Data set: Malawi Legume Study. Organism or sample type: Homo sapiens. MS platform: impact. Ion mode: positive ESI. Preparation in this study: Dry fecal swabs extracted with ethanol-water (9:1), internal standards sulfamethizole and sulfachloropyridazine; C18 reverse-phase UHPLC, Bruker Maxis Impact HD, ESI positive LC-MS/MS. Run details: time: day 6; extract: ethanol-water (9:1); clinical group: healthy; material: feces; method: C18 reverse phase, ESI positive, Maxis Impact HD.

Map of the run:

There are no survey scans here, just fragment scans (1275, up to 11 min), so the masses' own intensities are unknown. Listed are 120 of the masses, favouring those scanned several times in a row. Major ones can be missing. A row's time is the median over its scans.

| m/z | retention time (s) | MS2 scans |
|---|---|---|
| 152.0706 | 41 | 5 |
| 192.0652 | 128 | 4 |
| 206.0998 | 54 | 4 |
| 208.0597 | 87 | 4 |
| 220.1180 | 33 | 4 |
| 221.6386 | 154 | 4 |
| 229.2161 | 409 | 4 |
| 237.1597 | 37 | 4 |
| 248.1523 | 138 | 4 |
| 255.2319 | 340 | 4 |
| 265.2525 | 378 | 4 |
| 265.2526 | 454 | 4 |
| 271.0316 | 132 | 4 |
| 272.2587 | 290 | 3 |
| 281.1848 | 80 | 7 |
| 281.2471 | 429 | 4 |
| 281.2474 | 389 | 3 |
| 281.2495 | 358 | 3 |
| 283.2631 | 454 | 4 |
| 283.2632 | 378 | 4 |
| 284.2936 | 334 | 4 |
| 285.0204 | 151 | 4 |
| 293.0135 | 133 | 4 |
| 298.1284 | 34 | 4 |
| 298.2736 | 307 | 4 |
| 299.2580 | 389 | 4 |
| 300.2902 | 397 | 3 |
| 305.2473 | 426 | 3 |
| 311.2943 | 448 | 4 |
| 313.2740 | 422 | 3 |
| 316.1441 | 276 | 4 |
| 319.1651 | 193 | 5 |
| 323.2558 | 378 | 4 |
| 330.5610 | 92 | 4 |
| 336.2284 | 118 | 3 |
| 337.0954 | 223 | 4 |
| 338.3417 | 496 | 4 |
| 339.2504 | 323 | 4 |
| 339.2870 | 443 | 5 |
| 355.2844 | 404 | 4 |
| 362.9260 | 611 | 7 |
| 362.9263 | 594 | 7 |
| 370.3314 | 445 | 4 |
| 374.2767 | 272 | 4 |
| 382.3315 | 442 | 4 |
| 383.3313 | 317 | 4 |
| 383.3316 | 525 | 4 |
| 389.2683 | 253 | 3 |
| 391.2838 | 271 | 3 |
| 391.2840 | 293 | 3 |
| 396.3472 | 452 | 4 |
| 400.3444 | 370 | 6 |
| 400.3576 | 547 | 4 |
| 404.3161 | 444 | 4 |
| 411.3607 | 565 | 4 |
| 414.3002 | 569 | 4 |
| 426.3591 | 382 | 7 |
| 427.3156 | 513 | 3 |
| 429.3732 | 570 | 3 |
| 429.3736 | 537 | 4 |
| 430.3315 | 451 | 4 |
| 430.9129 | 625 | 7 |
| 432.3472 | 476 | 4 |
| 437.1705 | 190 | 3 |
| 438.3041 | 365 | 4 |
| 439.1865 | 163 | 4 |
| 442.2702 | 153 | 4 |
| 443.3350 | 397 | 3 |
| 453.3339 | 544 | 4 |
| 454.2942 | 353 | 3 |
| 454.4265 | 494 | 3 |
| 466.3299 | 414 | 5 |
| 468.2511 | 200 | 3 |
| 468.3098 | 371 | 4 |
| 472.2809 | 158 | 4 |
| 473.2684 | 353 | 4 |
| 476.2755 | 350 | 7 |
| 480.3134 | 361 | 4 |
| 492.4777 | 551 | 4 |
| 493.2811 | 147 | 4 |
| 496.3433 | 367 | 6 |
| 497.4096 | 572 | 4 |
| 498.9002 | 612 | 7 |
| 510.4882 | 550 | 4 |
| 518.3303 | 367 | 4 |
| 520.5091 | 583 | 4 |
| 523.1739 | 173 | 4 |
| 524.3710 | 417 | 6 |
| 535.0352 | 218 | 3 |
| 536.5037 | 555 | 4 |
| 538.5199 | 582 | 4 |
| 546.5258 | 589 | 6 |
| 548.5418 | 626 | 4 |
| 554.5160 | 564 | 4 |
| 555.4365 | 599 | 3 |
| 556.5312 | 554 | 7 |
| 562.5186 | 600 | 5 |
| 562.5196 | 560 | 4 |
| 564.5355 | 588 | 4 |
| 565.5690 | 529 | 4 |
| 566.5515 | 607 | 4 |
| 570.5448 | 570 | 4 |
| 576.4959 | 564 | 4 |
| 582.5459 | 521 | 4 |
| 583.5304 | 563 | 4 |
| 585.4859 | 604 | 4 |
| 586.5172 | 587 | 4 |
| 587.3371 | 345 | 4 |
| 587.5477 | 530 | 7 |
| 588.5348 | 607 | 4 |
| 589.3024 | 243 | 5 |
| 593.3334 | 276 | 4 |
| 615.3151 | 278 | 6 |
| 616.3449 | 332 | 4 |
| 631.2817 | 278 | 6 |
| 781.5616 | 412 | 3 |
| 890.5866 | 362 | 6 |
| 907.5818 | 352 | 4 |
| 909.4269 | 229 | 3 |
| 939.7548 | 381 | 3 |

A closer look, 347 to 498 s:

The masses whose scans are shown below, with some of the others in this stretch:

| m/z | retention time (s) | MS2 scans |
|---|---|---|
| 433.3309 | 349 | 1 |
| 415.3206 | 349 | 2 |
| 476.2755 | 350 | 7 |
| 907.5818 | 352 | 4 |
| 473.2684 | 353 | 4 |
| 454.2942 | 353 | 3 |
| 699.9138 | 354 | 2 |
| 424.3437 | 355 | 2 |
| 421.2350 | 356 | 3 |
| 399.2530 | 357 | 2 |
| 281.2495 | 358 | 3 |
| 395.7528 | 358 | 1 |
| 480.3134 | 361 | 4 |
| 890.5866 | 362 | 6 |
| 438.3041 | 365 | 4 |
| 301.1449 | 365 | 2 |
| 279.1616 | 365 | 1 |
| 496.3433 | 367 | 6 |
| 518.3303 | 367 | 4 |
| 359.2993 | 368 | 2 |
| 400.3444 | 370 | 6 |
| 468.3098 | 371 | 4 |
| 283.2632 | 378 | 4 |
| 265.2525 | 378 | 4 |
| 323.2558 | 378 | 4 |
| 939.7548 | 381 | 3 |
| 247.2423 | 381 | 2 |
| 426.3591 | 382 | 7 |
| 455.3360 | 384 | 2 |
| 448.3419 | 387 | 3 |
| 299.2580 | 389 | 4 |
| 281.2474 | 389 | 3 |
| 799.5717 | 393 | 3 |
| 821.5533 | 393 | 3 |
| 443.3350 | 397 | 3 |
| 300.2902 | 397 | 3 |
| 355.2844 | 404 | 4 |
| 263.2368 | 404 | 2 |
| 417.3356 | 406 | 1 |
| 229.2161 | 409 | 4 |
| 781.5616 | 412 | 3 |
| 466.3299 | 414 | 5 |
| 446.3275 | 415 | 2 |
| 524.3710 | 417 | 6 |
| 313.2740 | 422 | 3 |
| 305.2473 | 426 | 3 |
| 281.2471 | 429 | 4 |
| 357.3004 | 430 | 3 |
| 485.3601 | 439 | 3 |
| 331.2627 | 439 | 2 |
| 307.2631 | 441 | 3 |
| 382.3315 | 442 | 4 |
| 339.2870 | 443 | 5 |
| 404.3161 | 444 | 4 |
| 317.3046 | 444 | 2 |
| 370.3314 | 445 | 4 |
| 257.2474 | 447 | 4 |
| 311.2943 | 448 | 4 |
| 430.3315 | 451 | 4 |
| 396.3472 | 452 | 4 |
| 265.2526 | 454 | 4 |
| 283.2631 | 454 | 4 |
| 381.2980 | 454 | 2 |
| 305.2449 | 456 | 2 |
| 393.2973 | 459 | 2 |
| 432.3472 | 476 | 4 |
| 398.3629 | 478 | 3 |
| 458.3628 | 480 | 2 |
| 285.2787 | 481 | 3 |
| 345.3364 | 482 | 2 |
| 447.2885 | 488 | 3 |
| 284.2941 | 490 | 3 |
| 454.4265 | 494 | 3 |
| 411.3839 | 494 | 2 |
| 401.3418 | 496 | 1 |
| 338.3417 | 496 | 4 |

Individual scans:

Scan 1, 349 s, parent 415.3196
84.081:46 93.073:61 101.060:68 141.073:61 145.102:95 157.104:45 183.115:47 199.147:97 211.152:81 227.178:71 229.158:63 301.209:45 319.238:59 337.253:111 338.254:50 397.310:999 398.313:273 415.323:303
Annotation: C27H43O3+; most likely C27H42O3 as [M+H]+. No structure assigned. Confidence 0.80. Class: Steroids and steroid derivatives.
Assigned peaks: 101.060: C5H9O2+; 145.102: C11H13+; 199.147: C15H19+; 227.178: C17H23+; 229.158: C16H21O+; 337.253: C24H33O+; 397.310: C27H41O2+; 415.323: C27H43O3+ precursor

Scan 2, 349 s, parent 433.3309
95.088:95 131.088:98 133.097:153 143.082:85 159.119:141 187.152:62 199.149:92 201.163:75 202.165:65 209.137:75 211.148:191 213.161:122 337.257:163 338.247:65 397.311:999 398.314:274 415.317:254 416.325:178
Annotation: Composition C27H45O4+; not identified further.

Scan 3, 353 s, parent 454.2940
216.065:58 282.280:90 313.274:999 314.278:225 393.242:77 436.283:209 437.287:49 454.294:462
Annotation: Level 3: LPE 16:0 | C21H44NO7P | [M+H]+. Branching and the place of the chain on the backbone are not determined.
Assigned peaks: 282.280: C18H36NO+; 313.274: C19H37O3+; 393.242: C19H38O6P+; 436.283: C21H43NO6P+; 454.294: C21H45NO7P+ precursor

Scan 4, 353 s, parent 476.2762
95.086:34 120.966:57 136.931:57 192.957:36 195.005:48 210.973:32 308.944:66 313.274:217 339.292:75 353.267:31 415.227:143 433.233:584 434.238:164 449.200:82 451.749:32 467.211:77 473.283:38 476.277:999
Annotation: Elutes with scan 3, and the two masses fit one molecule, C21H44NO7P, as [M+H]+ there and [M+Na]+ here. Probably LPE 16:0, C21H44NO7P, as [M+Na]+. Confidence 0.73.
Assigned peaks: 95.086: C7H11+; 313.274: C19H37O3+; 353.267: C19H38NaO4+; 433.233: C19H39NaO7P+; 476.277: C21H44NNaO7P+ precursor

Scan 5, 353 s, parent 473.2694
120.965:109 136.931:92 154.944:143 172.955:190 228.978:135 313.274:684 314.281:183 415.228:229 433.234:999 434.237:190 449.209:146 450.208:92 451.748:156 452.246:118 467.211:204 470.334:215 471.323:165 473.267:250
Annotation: No annotation.

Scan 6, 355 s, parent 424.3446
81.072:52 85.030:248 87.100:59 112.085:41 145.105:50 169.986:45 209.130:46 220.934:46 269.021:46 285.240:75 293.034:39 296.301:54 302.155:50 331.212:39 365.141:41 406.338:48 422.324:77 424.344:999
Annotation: Tentative composition C25H46NO4+. A better scan would help confirm this.

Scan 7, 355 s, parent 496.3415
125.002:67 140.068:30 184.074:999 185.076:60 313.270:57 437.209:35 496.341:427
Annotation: Composition C24H51NO7P+; not identified further. A better scan would help confirm this. Confidence 0.97.
Assigned peaks: 184.074: C5H15NO4P+; 496.341: C24H51NO7P+ precursor

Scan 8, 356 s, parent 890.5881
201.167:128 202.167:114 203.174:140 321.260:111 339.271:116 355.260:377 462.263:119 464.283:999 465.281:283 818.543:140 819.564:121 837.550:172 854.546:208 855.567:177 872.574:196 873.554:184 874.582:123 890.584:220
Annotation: Unassigned.

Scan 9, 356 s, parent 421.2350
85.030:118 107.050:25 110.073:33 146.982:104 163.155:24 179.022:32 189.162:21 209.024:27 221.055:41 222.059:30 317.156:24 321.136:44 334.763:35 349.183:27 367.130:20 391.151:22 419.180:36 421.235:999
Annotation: Tentative composition C18H39NaO7P+. A better scan would help confirm this.

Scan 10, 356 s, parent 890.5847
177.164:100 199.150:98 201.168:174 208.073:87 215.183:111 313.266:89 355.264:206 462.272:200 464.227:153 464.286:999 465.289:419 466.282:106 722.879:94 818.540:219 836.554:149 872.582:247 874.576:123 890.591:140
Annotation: Precursor loses 3 H2O to 836.554.

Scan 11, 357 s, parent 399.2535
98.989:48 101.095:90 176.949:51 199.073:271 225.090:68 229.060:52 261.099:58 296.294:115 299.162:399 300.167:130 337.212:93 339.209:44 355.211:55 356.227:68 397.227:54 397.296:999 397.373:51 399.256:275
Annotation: Tentative composition C25H35O4+. A better scan would help confirm this. Some main peaks are unassigned, so the spectrum may be mixed.

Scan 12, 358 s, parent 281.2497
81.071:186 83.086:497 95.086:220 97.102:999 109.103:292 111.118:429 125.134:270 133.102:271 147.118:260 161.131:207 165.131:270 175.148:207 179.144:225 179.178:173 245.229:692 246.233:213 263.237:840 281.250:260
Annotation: Precursor loses 2 H2O to 245.229. Fragments with one fitting formula: 125.134 C9H17+, 97.102 C7H13+, 95.086 C7H11+, 83.086 C6H11+, 81.071 C6H9+.

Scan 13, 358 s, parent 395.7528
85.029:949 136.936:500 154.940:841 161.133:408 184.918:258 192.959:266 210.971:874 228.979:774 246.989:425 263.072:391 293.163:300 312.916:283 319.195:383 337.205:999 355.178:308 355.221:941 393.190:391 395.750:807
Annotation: Fragments with one fitting formula: 161.133 C12H17+, 85.029 C4H5O2+.

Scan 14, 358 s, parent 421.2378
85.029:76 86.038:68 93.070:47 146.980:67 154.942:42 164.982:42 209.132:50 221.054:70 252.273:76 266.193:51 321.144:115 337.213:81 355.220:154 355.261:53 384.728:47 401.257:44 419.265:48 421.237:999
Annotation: Tentative composition C25H34NaO4+. Another ion of the same compound would help confirm this.

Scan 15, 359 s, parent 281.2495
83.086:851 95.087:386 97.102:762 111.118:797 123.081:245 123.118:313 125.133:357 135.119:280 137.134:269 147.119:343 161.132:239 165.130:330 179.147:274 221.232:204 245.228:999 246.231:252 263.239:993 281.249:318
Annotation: Composition C18H33O2+; not identified further. A better scan would help confirm this.

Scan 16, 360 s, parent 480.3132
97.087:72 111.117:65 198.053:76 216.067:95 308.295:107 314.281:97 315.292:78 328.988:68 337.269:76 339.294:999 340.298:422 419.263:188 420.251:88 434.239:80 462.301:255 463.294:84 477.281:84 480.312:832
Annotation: Tentative composition C27H46NO4S+. This spectrum alone may not be enough to confirm it. Confidence 0.66.
Candidates for C27H45NO4S [M+H]+, with the chance of each: CSCCNC(=O)CCC(C)C1CCC2C3C(=O)CC4CC(O)CCC4(C)C3CC(O)C12C, p=0.46; other, p=0.54
Assigned peaks: 111.117: C8H15+; 216.067: C12H10NO3+; 308.295: C20H38NO+; 419.263: C25H39O3S+; 462.301: C27H44NO3S+; 480.312: C27H46NO4S+ precursor

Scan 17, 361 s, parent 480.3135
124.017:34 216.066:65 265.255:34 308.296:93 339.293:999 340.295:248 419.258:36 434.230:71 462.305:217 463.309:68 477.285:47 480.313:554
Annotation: Precursor loses H2O to 462.305, C2H8NO4P to 339.293.

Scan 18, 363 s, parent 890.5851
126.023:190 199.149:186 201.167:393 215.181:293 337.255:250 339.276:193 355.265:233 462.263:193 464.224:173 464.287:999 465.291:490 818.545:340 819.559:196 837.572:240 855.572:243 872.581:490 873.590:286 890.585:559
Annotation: No confident match or formula.

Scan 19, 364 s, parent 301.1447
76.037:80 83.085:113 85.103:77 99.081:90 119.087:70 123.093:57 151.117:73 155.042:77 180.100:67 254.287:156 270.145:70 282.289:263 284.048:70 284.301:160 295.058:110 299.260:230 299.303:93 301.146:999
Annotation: Fragments with one fitting formula: 99.081 C6H11O+, 83.085 C6H11+.

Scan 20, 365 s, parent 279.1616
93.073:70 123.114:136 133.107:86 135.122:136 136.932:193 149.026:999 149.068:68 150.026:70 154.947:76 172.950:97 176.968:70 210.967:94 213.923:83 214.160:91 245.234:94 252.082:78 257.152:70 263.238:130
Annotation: Tentative composition C13H27O4S+. Confidence 0.53.
Assigned peaks: 149.026: C5H9O3S+

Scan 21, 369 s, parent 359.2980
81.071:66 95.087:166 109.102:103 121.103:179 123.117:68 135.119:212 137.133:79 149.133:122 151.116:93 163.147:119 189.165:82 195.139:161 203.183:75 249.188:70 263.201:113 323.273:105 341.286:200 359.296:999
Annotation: Precursor loses H2O to 341.286. Fragments with one fitting formula: 149.133 C11H17+, 137.133 C10H17+, 123.117 C9H15+.

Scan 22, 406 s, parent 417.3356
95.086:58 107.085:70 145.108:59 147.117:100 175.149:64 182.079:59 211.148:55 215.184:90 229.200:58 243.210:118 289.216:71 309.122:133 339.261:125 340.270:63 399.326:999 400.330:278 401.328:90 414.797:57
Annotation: C27H45O3+; most likely C27H44O3 as [M+H]+. No structure assigned. Confidence 0.72.
Assigned peaks: 95.086: C7H11+; 107.085: C8H11+; 147.117: C11H15+; 175.149: C13H19+; 211.148: C16H19+; 243.210: C18H27+; 289.216: C19H29O2+; 399.326: C27H43O2+

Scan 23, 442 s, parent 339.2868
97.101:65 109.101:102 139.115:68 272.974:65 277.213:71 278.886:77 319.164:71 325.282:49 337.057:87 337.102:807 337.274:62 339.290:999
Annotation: Tentative composition C21H39O3+. A better scan would help confirm this.

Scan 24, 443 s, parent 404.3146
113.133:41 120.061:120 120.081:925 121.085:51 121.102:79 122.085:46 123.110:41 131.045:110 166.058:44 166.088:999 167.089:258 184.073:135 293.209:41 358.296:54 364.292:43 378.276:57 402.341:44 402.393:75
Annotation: Composition C25H42NO3+; not identified further. A better scan would help confirm this.

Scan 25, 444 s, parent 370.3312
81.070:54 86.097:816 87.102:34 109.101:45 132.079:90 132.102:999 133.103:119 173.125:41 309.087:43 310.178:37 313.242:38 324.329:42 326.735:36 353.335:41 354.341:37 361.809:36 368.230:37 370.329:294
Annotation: Composition C22H44NO3+; not identified further. A better scan would help confirm this. Confidence 0.96.
Assigned peaks: 81.070: C6H9+; 86.097: C5H12N+; 109.101: C8H13+; 132.102: C6H14NO2+; 370.329: C22H44NO3+ precursor

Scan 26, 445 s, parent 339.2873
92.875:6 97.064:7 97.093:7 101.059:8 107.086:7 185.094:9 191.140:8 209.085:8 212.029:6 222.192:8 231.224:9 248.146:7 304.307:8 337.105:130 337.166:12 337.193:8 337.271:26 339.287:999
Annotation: Tentative composition C21H39O3+. A better scan would help confirm this.

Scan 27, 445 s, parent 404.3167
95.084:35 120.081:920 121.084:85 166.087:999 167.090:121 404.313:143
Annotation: [M+H]+ of C25H41NO3; probably Phe-C16:0, CCCCCCCCCCCCCCCC(=O)NC(Cc1ccccc1)C(=O)O or a near isomer. Confidence 0.89.
Assigned peaks: 120.081: C8H10N+; 166.087: C9H12NO2+; 404.313: C25H42NO3+ precursor

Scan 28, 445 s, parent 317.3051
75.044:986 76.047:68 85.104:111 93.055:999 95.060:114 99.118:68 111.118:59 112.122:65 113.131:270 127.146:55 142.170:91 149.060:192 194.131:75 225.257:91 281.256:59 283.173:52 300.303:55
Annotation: Tentatively the lipid MG O-16:0 (C19H40O3, [M+H]+). Confidence 0.56.
Assigned peaks: 75.044: C3H7O2+; 93.055: C3H9O3+; 99.118: C7H15+; 113.131: C8H17+; 225.257: C16H33+

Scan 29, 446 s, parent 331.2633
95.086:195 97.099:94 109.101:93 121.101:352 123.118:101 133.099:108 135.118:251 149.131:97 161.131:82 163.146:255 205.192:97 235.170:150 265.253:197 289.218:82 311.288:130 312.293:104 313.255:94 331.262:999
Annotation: Composition C22H35O2+; not identified further.

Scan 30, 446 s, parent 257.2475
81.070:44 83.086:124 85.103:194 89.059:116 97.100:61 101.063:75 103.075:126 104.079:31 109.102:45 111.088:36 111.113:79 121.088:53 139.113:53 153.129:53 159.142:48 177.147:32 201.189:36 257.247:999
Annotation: Composition C16H33O2+; not identified further.

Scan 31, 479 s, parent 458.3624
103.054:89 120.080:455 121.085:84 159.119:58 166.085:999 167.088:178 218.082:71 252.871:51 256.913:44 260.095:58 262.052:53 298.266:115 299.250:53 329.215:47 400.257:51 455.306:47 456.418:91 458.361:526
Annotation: Probably FA 20:1 amide of phenylalanine, C29H47NO3, as [M+H]+. Confidence 0.74.
Assigned peaks: 103.054: C8H7+; 120.080: C8H10N+; 166.085: C9H12NO2+; 218.082: C12H12NO3+; 298.266: C22H34+•; 458.361: C29H48NO3+ precursor

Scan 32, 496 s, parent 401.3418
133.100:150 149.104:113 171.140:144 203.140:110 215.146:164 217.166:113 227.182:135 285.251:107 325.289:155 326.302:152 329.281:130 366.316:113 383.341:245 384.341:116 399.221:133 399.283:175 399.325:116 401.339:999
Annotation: Tentative composition C27H45O2+. Some main peaks are unassigned, so the spectrum may be mixed.

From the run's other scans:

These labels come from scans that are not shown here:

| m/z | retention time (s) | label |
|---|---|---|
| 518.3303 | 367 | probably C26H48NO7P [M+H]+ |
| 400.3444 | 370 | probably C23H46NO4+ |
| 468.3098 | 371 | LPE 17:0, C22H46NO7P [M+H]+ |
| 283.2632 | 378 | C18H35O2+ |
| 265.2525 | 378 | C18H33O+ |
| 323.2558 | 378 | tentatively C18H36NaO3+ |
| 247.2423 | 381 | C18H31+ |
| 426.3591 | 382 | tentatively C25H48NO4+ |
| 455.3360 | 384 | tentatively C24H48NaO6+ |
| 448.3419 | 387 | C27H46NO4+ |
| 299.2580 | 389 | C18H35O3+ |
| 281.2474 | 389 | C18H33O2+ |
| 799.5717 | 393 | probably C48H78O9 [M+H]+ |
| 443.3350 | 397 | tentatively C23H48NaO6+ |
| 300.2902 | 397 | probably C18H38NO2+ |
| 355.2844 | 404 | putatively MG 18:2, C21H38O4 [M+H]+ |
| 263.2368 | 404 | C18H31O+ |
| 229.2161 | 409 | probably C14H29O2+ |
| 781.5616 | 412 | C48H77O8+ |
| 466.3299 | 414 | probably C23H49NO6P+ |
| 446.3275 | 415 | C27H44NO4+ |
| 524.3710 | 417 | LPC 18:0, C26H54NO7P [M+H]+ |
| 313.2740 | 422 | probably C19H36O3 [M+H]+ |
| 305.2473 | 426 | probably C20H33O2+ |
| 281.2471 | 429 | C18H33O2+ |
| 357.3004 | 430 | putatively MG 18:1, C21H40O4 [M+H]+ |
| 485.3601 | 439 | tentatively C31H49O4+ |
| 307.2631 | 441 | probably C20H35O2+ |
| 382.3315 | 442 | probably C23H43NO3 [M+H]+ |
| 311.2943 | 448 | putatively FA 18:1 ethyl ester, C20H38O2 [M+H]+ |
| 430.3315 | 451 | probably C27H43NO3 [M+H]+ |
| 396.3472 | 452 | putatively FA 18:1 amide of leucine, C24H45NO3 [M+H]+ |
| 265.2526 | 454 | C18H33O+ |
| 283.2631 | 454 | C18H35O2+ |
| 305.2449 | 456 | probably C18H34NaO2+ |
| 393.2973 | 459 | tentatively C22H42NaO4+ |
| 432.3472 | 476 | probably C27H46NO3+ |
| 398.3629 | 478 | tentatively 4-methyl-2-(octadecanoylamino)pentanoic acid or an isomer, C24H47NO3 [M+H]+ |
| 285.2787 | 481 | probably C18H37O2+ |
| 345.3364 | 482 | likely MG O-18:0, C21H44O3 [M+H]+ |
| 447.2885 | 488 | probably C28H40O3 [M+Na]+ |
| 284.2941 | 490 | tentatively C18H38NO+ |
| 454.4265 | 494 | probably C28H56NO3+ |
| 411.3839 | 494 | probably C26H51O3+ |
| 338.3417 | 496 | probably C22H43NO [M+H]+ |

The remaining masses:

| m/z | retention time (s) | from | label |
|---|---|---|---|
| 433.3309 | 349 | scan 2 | probably C27H45O4+ |
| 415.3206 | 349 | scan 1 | probably C27H42O3 [M+H]+ |
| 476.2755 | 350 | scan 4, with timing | probably [M+Na]+ of the molecule that gives 454.2942 (LPE 16:0) |
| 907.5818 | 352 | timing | probably [2M+H]+ of the molecule that gives 454.2942 (LPE 16:0) |
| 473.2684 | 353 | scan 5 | unknown |
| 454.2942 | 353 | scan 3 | LPE 16:0, C21H44NO7P [M+H]+ |
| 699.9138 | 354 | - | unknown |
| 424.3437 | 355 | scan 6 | tentatively C25H46NO4+ |
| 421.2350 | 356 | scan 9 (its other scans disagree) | tentatively C18H39NaO7P+ |
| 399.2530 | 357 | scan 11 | tentatively C25H35O4+ (the spectrum may be mixed) |
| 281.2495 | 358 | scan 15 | probably C18H33O2+ |
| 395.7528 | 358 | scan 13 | unknown |
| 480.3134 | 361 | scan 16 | tentatively C27H46NO4S+ |
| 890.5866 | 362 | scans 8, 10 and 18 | unknown |
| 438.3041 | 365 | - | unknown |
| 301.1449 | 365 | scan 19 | unknown |
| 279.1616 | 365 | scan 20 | tentatively C13H27O4S+ |
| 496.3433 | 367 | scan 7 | probably C24H51NO7P+ |
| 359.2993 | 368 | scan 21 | unknown |
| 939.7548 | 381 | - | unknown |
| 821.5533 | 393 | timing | probably [M+Na]+ of the molecule that gives 799.5717 (C48H78O9) |
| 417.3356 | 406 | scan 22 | probably C27H44O3 [M+H]+ |
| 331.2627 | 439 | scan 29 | probably C22H35O2+ |
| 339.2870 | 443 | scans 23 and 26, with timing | tentatively C21H39O3+, though it may just be [M+Na]+ of the molecule that gives 317.3046 (tentatively MG O-16:0) |
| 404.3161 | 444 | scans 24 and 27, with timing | likely Phe-C16:0 or an isomer, C25H41NO3 [M+H]+, though it may just be [M+Na]+ of the molecule that gives 382.3315 (C23H43NO3) |
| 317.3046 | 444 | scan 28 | tentatively MG O-16:0, C19H40O3 [M+H]+ |
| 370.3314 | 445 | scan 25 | probably C22H44NO3+ |
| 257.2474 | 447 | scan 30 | probably C16H33O2+ |
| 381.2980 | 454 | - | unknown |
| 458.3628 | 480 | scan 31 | likely FA 20:1 amide of phenylalanine, C29H47NO3 [M+H]+ |
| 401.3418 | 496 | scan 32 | tentatively C27H45O2+ (the spectrum may be mixed) |

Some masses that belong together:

- At 353 s, 3 masses probably come from one molecule, LPE 16:0 (C21H44NO7P): 454.2942 [M+H]+, 476.2755 [M+Na]+ and 907.5818 [2M+H]+.
- At 393 s, 2 masses probably come from one molecule, C48H78O9: 799.5717 [M+H]+ and 821.5533 [M+Na]+.